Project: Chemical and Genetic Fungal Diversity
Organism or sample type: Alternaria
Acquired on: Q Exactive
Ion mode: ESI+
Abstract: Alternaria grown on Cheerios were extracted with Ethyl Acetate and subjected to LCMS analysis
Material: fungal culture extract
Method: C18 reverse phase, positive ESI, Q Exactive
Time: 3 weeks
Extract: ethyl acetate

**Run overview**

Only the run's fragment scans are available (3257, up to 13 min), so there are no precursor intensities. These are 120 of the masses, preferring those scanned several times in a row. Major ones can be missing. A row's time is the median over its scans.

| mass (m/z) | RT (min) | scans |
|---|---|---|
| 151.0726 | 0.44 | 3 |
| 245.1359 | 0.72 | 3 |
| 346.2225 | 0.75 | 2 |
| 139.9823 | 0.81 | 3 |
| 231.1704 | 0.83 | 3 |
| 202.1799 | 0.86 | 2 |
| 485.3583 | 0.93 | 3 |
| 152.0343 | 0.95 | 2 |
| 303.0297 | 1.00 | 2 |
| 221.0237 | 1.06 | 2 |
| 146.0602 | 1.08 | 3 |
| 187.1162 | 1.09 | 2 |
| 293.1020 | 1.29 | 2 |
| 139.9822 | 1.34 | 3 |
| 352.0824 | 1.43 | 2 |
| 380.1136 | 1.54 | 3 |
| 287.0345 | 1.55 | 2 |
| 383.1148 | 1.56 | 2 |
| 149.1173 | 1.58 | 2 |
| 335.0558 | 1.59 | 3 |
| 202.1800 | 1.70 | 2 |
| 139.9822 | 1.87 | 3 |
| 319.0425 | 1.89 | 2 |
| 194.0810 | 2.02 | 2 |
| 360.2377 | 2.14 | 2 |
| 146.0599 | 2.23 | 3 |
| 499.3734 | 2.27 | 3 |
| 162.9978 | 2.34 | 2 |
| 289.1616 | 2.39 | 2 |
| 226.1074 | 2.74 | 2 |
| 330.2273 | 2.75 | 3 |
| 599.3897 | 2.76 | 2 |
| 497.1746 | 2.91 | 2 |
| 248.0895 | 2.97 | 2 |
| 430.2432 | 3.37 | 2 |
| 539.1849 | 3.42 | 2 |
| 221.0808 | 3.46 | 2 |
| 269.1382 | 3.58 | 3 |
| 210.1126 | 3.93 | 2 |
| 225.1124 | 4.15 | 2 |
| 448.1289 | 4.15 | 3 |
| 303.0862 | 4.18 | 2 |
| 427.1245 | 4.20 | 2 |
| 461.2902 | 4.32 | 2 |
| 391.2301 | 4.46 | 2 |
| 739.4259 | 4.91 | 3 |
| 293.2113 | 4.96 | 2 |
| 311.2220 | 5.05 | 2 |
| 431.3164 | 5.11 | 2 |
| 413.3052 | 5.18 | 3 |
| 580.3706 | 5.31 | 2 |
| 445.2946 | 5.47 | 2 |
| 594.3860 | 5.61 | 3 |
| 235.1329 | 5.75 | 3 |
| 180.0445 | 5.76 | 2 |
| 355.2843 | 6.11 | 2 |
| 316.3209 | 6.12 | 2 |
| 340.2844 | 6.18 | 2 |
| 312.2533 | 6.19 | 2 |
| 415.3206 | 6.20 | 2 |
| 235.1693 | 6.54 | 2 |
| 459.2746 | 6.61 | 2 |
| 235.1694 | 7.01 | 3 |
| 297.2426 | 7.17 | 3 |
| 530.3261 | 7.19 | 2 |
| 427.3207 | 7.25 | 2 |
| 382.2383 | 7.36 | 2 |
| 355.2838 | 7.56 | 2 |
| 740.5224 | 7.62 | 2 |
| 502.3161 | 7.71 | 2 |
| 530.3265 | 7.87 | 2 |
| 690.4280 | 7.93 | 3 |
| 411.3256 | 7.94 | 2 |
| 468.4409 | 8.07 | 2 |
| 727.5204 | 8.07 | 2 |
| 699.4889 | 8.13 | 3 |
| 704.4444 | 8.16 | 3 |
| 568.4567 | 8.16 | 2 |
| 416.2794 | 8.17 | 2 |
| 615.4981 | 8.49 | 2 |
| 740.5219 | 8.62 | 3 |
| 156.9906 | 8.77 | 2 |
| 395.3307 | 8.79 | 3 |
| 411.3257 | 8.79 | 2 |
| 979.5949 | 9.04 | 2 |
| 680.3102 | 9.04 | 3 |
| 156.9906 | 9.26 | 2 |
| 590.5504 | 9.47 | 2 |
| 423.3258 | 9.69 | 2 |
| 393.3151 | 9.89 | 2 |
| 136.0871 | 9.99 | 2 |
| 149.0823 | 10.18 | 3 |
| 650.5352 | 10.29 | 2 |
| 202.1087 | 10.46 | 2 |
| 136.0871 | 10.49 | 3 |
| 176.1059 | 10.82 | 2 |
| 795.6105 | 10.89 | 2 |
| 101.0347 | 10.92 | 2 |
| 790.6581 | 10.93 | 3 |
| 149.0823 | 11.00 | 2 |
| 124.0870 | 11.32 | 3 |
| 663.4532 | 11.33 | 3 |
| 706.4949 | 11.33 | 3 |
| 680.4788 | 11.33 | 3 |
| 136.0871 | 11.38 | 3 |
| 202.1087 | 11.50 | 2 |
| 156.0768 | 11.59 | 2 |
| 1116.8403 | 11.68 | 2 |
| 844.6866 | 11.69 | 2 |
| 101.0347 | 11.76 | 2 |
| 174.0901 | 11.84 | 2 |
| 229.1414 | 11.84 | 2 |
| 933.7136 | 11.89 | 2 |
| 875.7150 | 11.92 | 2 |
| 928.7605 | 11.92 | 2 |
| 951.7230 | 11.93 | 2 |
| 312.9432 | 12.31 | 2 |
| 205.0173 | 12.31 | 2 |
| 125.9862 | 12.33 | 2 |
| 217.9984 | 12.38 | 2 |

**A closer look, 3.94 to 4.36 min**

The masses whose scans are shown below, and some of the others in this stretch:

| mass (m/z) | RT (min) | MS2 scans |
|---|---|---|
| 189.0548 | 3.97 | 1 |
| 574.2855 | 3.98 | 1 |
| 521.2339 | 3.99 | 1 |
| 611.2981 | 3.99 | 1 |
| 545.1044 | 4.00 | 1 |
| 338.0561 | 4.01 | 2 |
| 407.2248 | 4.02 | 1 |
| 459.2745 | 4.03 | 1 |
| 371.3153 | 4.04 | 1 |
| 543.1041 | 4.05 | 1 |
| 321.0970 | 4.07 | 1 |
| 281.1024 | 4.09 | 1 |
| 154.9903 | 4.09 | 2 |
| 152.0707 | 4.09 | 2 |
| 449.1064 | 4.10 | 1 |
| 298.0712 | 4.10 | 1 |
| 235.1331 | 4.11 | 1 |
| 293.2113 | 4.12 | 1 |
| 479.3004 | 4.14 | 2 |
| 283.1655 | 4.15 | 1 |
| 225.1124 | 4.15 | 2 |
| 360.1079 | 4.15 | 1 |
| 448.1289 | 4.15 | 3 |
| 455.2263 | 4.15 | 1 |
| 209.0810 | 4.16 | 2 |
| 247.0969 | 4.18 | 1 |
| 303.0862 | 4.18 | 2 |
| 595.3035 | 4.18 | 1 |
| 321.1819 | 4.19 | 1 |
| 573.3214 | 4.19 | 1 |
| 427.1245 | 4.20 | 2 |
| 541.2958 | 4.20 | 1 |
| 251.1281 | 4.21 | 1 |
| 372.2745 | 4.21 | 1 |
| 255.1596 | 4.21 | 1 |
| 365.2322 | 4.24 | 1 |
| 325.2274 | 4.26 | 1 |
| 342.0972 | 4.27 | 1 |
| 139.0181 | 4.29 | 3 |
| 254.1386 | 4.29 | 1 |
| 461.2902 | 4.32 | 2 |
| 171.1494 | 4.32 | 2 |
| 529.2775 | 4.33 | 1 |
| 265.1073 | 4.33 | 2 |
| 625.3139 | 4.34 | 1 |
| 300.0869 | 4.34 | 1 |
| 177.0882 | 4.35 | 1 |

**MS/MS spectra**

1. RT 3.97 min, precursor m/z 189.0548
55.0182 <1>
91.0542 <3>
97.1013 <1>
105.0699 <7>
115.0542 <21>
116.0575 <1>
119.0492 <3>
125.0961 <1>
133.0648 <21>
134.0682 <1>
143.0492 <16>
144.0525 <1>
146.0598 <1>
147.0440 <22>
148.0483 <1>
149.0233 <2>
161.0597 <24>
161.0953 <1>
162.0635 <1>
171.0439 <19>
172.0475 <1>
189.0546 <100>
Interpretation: Composition C11H9O3+; not identified further. Estimated probability 1.00.
Peaks: 189.0546 = C11H9O3+ precursor; 171.0439 = C11H7O2+; 161.0597 = C10H9O2+; 149.0233 = C8H5O3+; 147.0440 = C9H7O2+; 143.0492 = C10H7O+; 133.0648 = C9H9O+; 119.0492 = C8H7O+; 115.0542 = C9H7+; 105.0699 = C8H9+; 91.0542 = C7H7+

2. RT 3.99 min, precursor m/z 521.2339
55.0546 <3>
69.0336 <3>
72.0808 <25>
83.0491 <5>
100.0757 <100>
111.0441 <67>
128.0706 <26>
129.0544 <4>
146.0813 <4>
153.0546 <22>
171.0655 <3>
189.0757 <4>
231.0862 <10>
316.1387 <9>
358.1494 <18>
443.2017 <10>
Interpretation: Likely formula C22H36N2O12 ([M+H]+, ion C22H37N2O12+). Estimated probability 0.81.
Peaks: 443.2017 = C20H31N2O9+; 358.1494 = C16H24NO8+; 316.1387 = C14H22NO7+; 231.0862 = C10H15O6+; 189.0757 = C8H13O5+; 153.0546 = C8H9O3+; 128.0706 = C6H10NO2+; 111.0441 = C6H7O2+; 100.0757 = C5H10NO+; 83.0491 = C5H7O+; 72.0808 = C4H10N+

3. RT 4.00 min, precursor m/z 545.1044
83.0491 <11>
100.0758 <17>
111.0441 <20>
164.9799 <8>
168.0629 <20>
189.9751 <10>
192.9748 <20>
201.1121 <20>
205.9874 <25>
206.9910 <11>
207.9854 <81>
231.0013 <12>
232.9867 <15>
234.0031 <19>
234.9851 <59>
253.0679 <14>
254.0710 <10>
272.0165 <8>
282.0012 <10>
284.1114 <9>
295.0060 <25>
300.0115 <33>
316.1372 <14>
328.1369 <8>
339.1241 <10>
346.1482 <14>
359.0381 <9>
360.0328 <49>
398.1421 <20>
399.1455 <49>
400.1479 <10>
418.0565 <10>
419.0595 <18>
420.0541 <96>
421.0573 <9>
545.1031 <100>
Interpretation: Tentative composition C27H22NaO11+. This ion alone may not settle the call.

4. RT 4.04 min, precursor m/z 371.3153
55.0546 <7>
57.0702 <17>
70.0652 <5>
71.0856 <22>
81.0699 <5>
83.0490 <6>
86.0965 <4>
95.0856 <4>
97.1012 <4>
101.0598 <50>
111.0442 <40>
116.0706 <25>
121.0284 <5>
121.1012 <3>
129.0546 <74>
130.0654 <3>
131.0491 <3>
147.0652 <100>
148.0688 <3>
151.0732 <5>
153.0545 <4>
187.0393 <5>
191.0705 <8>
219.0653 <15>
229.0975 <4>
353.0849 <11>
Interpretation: Likely Di(2-ethylhexyl) adipate, CCCCC(CC)COC(=O)CCCCC(=O)OCC(CC)CCCC (C22H42O4, [M+H]+). Estimated probability 0.86.
Candidates for C22H42O4 [M+H]+, with the chance of each: 86% Di(2-ethylhexyl) adipate, CCCCC(CC)COC(=O)CCCCC(=O)OCC(CC)CCCC; 14% none of these
Peaks: 147.0652 = C6H11O4+; 129.0546 = C6H9O3+; 111.0442 = C6H7O2+; 101.0598 = C5H9O2+; 83.0490 = C5H7O+; 81.0699 = C6H9+; 71.0856 = C5H11+; 57.0702 = C4H9+ (piece *CCCC); 55.0546 = C4H7+

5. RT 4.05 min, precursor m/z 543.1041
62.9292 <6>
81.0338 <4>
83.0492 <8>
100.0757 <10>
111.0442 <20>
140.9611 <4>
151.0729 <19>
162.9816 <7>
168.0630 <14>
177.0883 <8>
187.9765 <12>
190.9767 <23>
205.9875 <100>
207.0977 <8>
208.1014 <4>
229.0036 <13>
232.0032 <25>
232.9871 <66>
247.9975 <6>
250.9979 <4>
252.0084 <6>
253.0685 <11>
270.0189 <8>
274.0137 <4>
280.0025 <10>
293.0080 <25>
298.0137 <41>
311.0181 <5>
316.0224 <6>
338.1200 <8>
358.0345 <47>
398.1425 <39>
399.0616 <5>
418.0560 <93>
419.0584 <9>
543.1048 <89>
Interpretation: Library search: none. No confident formula. Fragments with one fitting formula: 111.0442 C6H7O2+, 100.0757 C5H10NO+, 83.0492 C5H7O+.

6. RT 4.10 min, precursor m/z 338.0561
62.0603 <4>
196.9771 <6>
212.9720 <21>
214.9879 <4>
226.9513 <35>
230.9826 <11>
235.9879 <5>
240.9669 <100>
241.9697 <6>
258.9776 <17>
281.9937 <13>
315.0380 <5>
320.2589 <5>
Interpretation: Likely inorganic or metal-containing ion. Estimated probability 0.80.

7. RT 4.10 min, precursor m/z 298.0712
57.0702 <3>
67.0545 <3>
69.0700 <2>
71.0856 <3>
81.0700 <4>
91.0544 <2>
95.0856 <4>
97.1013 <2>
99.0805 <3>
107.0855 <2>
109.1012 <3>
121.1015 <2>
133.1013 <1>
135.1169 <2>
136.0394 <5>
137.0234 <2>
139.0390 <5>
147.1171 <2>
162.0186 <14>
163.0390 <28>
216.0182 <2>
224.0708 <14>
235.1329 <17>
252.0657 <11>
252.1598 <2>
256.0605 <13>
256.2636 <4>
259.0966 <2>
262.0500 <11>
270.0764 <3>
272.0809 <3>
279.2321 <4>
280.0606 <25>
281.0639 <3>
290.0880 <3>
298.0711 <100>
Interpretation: Likely formula C16H11NO5 ([M+H]+, ion C16H12NO5+). Estimated probability 0.92.
Candidates for C16H11NO5 [M+H]+, with the chance of each: 45% O=C(C=Cc1ccc(O)c(O)c1)c1cccc2[nH]c(=O)oc12; 4% O=c1oc(C=Cc2ccc(O)c(O)c2)nc2ccc(O)cc12 (in silico); 51% none of these
Peaks: 298.0711 = C16H12NO5+ precursor; 280.0606 = C16H10NO4+; 270.0764 = C15H12NO4+; 256.0605 = C14H10NO4+; 252.0657 = C15H10NO3+; 224.0708 = C14H10NO2+; 163.0390 = C9H7O3+; 139.0390 = C7H7O3+; 137.0234 = C7H5O3+; 136.0394 = C7H6NO2+; 91.0544 = C7H7+

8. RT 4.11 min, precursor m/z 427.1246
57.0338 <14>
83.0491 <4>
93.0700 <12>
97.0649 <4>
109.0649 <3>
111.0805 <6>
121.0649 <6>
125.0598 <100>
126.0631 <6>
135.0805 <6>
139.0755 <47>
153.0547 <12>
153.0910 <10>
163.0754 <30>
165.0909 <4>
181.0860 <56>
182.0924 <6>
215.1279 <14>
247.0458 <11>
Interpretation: Tentative composition C20H27O6S2+. This ion alone may not settle the call. Estimated probability 0.61.
Peaks: 247.0458 = C10H15O3S2+; 215.1279 = C11H19O4+; 181.0860 = C10H13O3+; 165.0909 = C10H13O2+; 163.0754 = C10H11O2+; 153.0910 = C9H13O2+; 153.0547 = C8H9O3+; 139.0755 = C8H11O2+; 135.0805 = C9H11O+; 125.0598 = C7H9O2+; 121.0649 = C8H9O+; 111.0805 = C7H11O+; 97.0649 = C6H9O+; 93.0700 = C7H9+; 83.0491 = C5H7O+; 57.0338 = C3H5O+

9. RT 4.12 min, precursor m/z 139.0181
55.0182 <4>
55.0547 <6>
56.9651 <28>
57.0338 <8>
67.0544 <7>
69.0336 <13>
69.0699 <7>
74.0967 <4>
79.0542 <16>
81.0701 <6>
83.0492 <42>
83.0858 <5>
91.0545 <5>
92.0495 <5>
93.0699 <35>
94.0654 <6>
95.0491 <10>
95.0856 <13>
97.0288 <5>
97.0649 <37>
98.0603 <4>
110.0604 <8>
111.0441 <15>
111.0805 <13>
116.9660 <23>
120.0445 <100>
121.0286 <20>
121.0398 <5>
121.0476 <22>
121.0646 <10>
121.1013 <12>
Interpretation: Reads as calcium adduct ion (CaC4H7N2O+). A better scan would help confirm this. Estimated probability 0.77.

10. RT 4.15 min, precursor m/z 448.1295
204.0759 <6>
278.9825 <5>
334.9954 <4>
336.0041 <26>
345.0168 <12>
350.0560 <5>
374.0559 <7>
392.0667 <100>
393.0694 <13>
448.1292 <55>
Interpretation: Likely metal adduct ion. Estimated probability 0.50.

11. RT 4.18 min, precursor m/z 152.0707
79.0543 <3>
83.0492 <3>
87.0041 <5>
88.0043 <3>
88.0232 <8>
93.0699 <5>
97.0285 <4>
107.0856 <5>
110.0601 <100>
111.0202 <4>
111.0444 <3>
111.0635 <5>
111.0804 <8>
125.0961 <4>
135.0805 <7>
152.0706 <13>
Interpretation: Likely formula C8H9NO2 ([M+H]+, ion C8H10NO2+). Estimated probability 0.90.
Candidates for C8H9NO2 [M+H]+, with the chance of each: 36% Acetaminophen, CC(=O)Nc1ccc(O)cc1; 7% 3-Acetamidophenol, CC(=O)Nc1cccc(O)c1; 57% none of these
Peaks: 152.0706 = C8H10NO2+ precursor; 110.0601 = C6H8NO+; 97.0285 = C5H5O2+; 93.0699 = C7H9+

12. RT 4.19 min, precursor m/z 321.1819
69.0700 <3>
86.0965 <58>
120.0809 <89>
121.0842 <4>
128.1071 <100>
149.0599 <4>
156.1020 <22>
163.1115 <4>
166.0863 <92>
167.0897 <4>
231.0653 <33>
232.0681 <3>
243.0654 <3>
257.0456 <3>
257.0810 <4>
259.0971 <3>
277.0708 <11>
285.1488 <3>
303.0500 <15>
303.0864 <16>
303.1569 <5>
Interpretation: Likely formula C17H24N2O4 ([M+H]+, ion C17H25N2O4+). Estimated probability 0.97.
Candidates for C17H24N2O4 [M+H]+, with the chance of each: 20% CC(=O)NC(CC(C)C)C(=O)NC(Cc1ccccc1)C(=O)O; 16% CCC(C)C(NC(C)=O)C(=O)NC(Cc1ccccc1)C(=O)O (in silico); 64% none of these
Peaks: 166.0863 = C9H12NO2+; 163.1115 = C11H15O+; 156.1020 = C8H14NO2+; 128.1071 = C7H14NO+; 120.0809 = C8H10N+; 86.0965 = C5H12N+

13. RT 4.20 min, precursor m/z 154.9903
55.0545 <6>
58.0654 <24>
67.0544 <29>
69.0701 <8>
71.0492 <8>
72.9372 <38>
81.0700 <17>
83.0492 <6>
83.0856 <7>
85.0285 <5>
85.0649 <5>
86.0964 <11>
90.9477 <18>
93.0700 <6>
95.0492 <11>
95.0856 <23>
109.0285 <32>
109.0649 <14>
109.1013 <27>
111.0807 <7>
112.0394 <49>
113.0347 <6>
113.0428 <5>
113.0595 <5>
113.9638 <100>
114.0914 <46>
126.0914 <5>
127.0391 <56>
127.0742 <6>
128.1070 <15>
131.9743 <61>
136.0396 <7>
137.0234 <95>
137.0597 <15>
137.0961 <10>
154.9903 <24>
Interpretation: Reads as iron adduct ion (FeC4H7N2O+). Estimated probability 0.93.

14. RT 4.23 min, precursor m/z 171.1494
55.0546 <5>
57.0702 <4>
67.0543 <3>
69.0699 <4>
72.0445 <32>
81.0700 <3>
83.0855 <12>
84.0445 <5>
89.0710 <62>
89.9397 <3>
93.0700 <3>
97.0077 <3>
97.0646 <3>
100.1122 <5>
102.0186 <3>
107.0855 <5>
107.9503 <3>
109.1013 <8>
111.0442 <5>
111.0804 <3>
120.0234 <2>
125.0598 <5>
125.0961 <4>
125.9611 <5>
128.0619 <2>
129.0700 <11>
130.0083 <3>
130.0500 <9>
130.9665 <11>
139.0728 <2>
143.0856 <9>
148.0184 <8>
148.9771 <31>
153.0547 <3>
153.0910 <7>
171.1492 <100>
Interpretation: Likely formula C9H18N2O ([M+H]+, ion C9H19N2O+). Estimated probability 0.81.
Peaks: 171.1492 = C9H19N2O+ precursor; 125.0961 = C8H13O+; 111.0804 = C7H11O+; 109.1013 = C8H13+; 107.0855 = C8H11+; 100.1122 = C6H14N+; 97.0646 = C6H9O+; 93.0700 = C7H9+; 89.0710 = C3H9N2O+; 84.0445 = C4H6NO+; 83.0855 = C6H11+; 81.0700 = C6H9+; 72.0445 = C3H6NO+; 69.0699 = C5H9+; 67.0543 = C5H7+; 57.0702 = C4H9+; 55.0546 = C4H7+

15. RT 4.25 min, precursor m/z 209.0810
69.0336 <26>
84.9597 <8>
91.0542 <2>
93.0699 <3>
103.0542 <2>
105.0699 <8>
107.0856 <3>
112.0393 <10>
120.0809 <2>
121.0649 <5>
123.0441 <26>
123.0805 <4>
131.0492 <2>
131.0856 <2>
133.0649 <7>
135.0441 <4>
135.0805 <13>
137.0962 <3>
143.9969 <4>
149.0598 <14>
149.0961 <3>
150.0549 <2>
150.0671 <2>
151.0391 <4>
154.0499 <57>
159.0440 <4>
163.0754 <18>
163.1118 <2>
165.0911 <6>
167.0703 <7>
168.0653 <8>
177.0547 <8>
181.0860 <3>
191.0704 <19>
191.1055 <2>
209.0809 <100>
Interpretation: Composition C11H13O4+; not identified further. Estimated probability 1.00.
Peaks: 209.0809 = C11H13O4+ precursor; 191.0704 = C11H11O3+; 181.0860 = C10H13O3+; 177.0547 = C10H9O3+; 167.0703 = C9H11O3+; 165.0911 = C10H13O2+; 163.0754 = C10H11O2+; 159.0440 = C10H7O2+; 151.0391 = C8H7O3+; 149.0598 = C9H9O2+; 137.0962 = C9H13O+; 135.0805 = C9H11O+; 135.0441 = C8H7O2+; 133.0649 = C9H9O+; 131.0492 = C9H7O+; 123.0805 = C8H11O+; 123.0441 = C7H7O2+; 121.0649 = C8H9O+; 107.0856 = C8H11+; 105.0699 = C8H9+; 93.0699 = C7H9+; 69.0336 = C4H5O+

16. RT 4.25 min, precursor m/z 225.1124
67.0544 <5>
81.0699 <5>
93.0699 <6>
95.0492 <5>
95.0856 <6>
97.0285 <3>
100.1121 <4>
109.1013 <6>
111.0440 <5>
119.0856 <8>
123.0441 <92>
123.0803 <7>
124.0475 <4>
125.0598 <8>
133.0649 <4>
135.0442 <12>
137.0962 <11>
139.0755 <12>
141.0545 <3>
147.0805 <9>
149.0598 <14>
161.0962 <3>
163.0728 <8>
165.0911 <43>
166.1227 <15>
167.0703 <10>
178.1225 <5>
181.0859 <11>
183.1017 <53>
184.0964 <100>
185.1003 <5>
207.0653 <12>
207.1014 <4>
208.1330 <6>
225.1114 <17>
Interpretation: Likely formula C12H16O4 ([M+H]+, ion C12H17O4+). Estimated probability 0.95.
Peaks: 225.1114 = C12H17O4+ precursor; 207.1014 = C12H15O3+; 183.1017 = C10H15O3+; 181.0859 = C10H13O3+; 167.0703 = C9H11O3+; 165.0911 = C10H13O2+; 149.0598 = C9H9O2+; 147.0805 = C10H11O+; 139.0755 = C8H11O2+; 137.0962 = C9H13O+; 135.0442 = C8H7O2+; 125.0598 = C7H9O2+; 123.0803 = C8H11O+; 123.0441 = C7H7O2+; 119.0856 = C9H11+; 111.0440 = C6H7O2+; 109.1013 = C8H13+; 95.0856 = C7H11+; 95.0492 = C6H7O+; 93.0699 = C7H9+; 81.0699 = C6H9+; 67.0544 = C5H7+

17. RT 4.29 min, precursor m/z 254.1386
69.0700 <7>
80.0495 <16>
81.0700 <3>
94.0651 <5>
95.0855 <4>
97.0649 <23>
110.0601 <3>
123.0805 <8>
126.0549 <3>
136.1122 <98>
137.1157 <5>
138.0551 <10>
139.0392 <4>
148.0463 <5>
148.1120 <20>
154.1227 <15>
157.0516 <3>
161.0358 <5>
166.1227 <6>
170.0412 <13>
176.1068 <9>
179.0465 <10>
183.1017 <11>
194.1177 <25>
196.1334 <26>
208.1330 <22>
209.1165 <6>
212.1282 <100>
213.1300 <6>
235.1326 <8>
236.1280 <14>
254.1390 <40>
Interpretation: Likely formula C13H19NO4 ([M+H]+, ion C13H20NO4+). Estimated probability 0.87.
Peaks: 254.1390 = C13H20NO4+ precursor; 236.1280 = C13H18NO3+; 212.1282 = C11H18NO3+; 209.1165 = C12H17O3+; 208.1330 = C12H18NO2+; 196.1334 = C11H18NO2+; 194.1177 = C11H16NO2+; 183.1017 = C10H15O3+; 176.1068 = C11H14NO+; 166.1227 = C10H16NO+; 154.1227 = C9H16NO+; 148.1120 = C10H14N+; 138.0551 = C7H8NO2+; 136.1122 = C9H14N+; 123.0805 = C8H11O+; 97.0649 = C6H9O+; 95.0855 = C7H11+; 94.0651 = C6H8N+; 80.0495 = C5H6N+; 69.0700 = C5H9+

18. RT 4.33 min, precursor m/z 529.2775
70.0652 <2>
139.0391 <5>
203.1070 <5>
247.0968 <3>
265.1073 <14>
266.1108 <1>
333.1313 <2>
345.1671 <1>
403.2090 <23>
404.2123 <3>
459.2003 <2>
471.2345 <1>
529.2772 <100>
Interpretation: Likely formula C28H42O8 ([M+Na]+, ion C28H42NaO8+). Estimated probability 0.95.
Peaks: 529.2772 = C28H42NaO8+ precursor; 471.2345 = C25H36NaO7+; 459.2003 = C23H32NaO8+; 403.2090 = C21H32NaO6+; 333.1313 = C16H22NaO6+; 265.1073 = C14H17O5+; 247.0968 = C14H15O4+; 203.1070 = C13H15O2+; 139.0391 = C7H7O3+

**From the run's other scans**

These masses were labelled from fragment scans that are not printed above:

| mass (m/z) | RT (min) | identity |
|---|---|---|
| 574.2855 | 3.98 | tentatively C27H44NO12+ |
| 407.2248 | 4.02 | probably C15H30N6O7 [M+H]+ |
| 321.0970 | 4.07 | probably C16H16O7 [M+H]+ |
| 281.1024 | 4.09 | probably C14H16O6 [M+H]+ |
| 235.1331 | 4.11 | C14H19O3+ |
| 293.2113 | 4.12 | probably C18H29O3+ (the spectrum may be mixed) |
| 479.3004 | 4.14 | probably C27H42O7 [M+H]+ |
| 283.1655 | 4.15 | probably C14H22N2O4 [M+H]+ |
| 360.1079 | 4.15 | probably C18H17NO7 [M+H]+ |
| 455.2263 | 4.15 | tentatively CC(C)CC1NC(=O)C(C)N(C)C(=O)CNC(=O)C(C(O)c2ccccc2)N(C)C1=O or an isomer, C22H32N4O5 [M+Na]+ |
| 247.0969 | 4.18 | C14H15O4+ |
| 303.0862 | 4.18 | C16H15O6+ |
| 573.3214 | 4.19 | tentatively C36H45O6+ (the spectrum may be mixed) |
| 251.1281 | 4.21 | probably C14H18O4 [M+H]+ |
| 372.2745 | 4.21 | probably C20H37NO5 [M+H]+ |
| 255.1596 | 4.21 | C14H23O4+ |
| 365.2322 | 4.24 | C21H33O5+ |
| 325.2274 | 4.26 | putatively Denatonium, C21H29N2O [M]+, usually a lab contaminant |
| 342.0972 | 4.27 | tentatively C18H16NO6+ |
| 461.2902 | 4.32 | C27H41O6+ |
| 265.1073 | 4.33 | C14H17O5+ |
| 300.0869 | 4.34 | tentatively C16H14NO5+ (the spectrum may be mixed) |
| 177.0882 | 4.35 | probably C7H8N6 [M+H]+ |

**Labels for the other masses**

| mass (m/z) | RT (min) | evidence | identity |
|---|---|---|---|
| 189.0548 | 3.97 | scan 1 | C11H9O3+ |
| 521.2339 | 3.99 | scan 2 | probably C22H36N2O12 [M+H]+ |
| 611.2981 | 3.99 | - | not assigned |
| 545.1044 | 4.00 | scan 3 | tentatively C27H22NaO11+ |
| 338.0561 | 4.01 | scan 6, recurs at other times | probably an inorganic or metal-containing ion (perhaps background, or a peak's tail) |
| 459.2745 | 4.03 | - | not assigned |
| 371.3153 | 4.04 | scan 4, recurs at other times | likely Di(2-ethylhexyl) adipate, C22H42O4 [M+H]+, usually a lab contaminant (perhaps background, or a peak's tail) |
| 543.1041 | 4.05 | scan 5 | not assigned |
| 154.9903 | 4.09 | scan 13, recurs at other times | probably an iron adduct ion (perhaps background, or a peak's tail) |
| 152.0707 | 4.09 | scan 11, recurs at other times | probably C8H9NO2 [M+H]+ (perhaps background, or a peak's tail) |
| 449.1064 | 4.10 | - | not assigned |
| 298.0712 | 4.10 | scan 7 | probably C16H11NO5 [M+H]+ |
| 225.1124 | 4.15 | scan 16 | probably C12H16O4 [M+H]+ |
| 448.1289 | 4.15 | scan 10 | probably a metal adduct ion |
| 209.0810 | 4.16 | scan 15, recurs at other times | C11H13O4+ (perhaps background, or a peak's tail) |
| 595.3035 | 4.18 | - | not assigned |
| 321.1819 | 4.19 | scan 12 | probably C17H24N2O4 [M+H]+ |
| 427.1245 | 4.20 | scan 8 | tentatively C20H27O6S2+ |
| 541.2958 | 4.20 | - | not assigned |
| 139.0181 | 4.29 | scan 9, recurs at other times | probably a calcium adduct ion (perhaps background, or a peak's tail) |
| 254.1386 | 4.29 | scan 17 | probably C13H19NO4 [M+H]+ |
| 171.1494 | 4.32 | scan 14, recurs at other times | probably C9H18N2O [M+H]+ (perhaps background, or a peak's tail) |
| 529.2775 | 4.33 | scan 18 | probably C28H42O8 [M+Na]+ |
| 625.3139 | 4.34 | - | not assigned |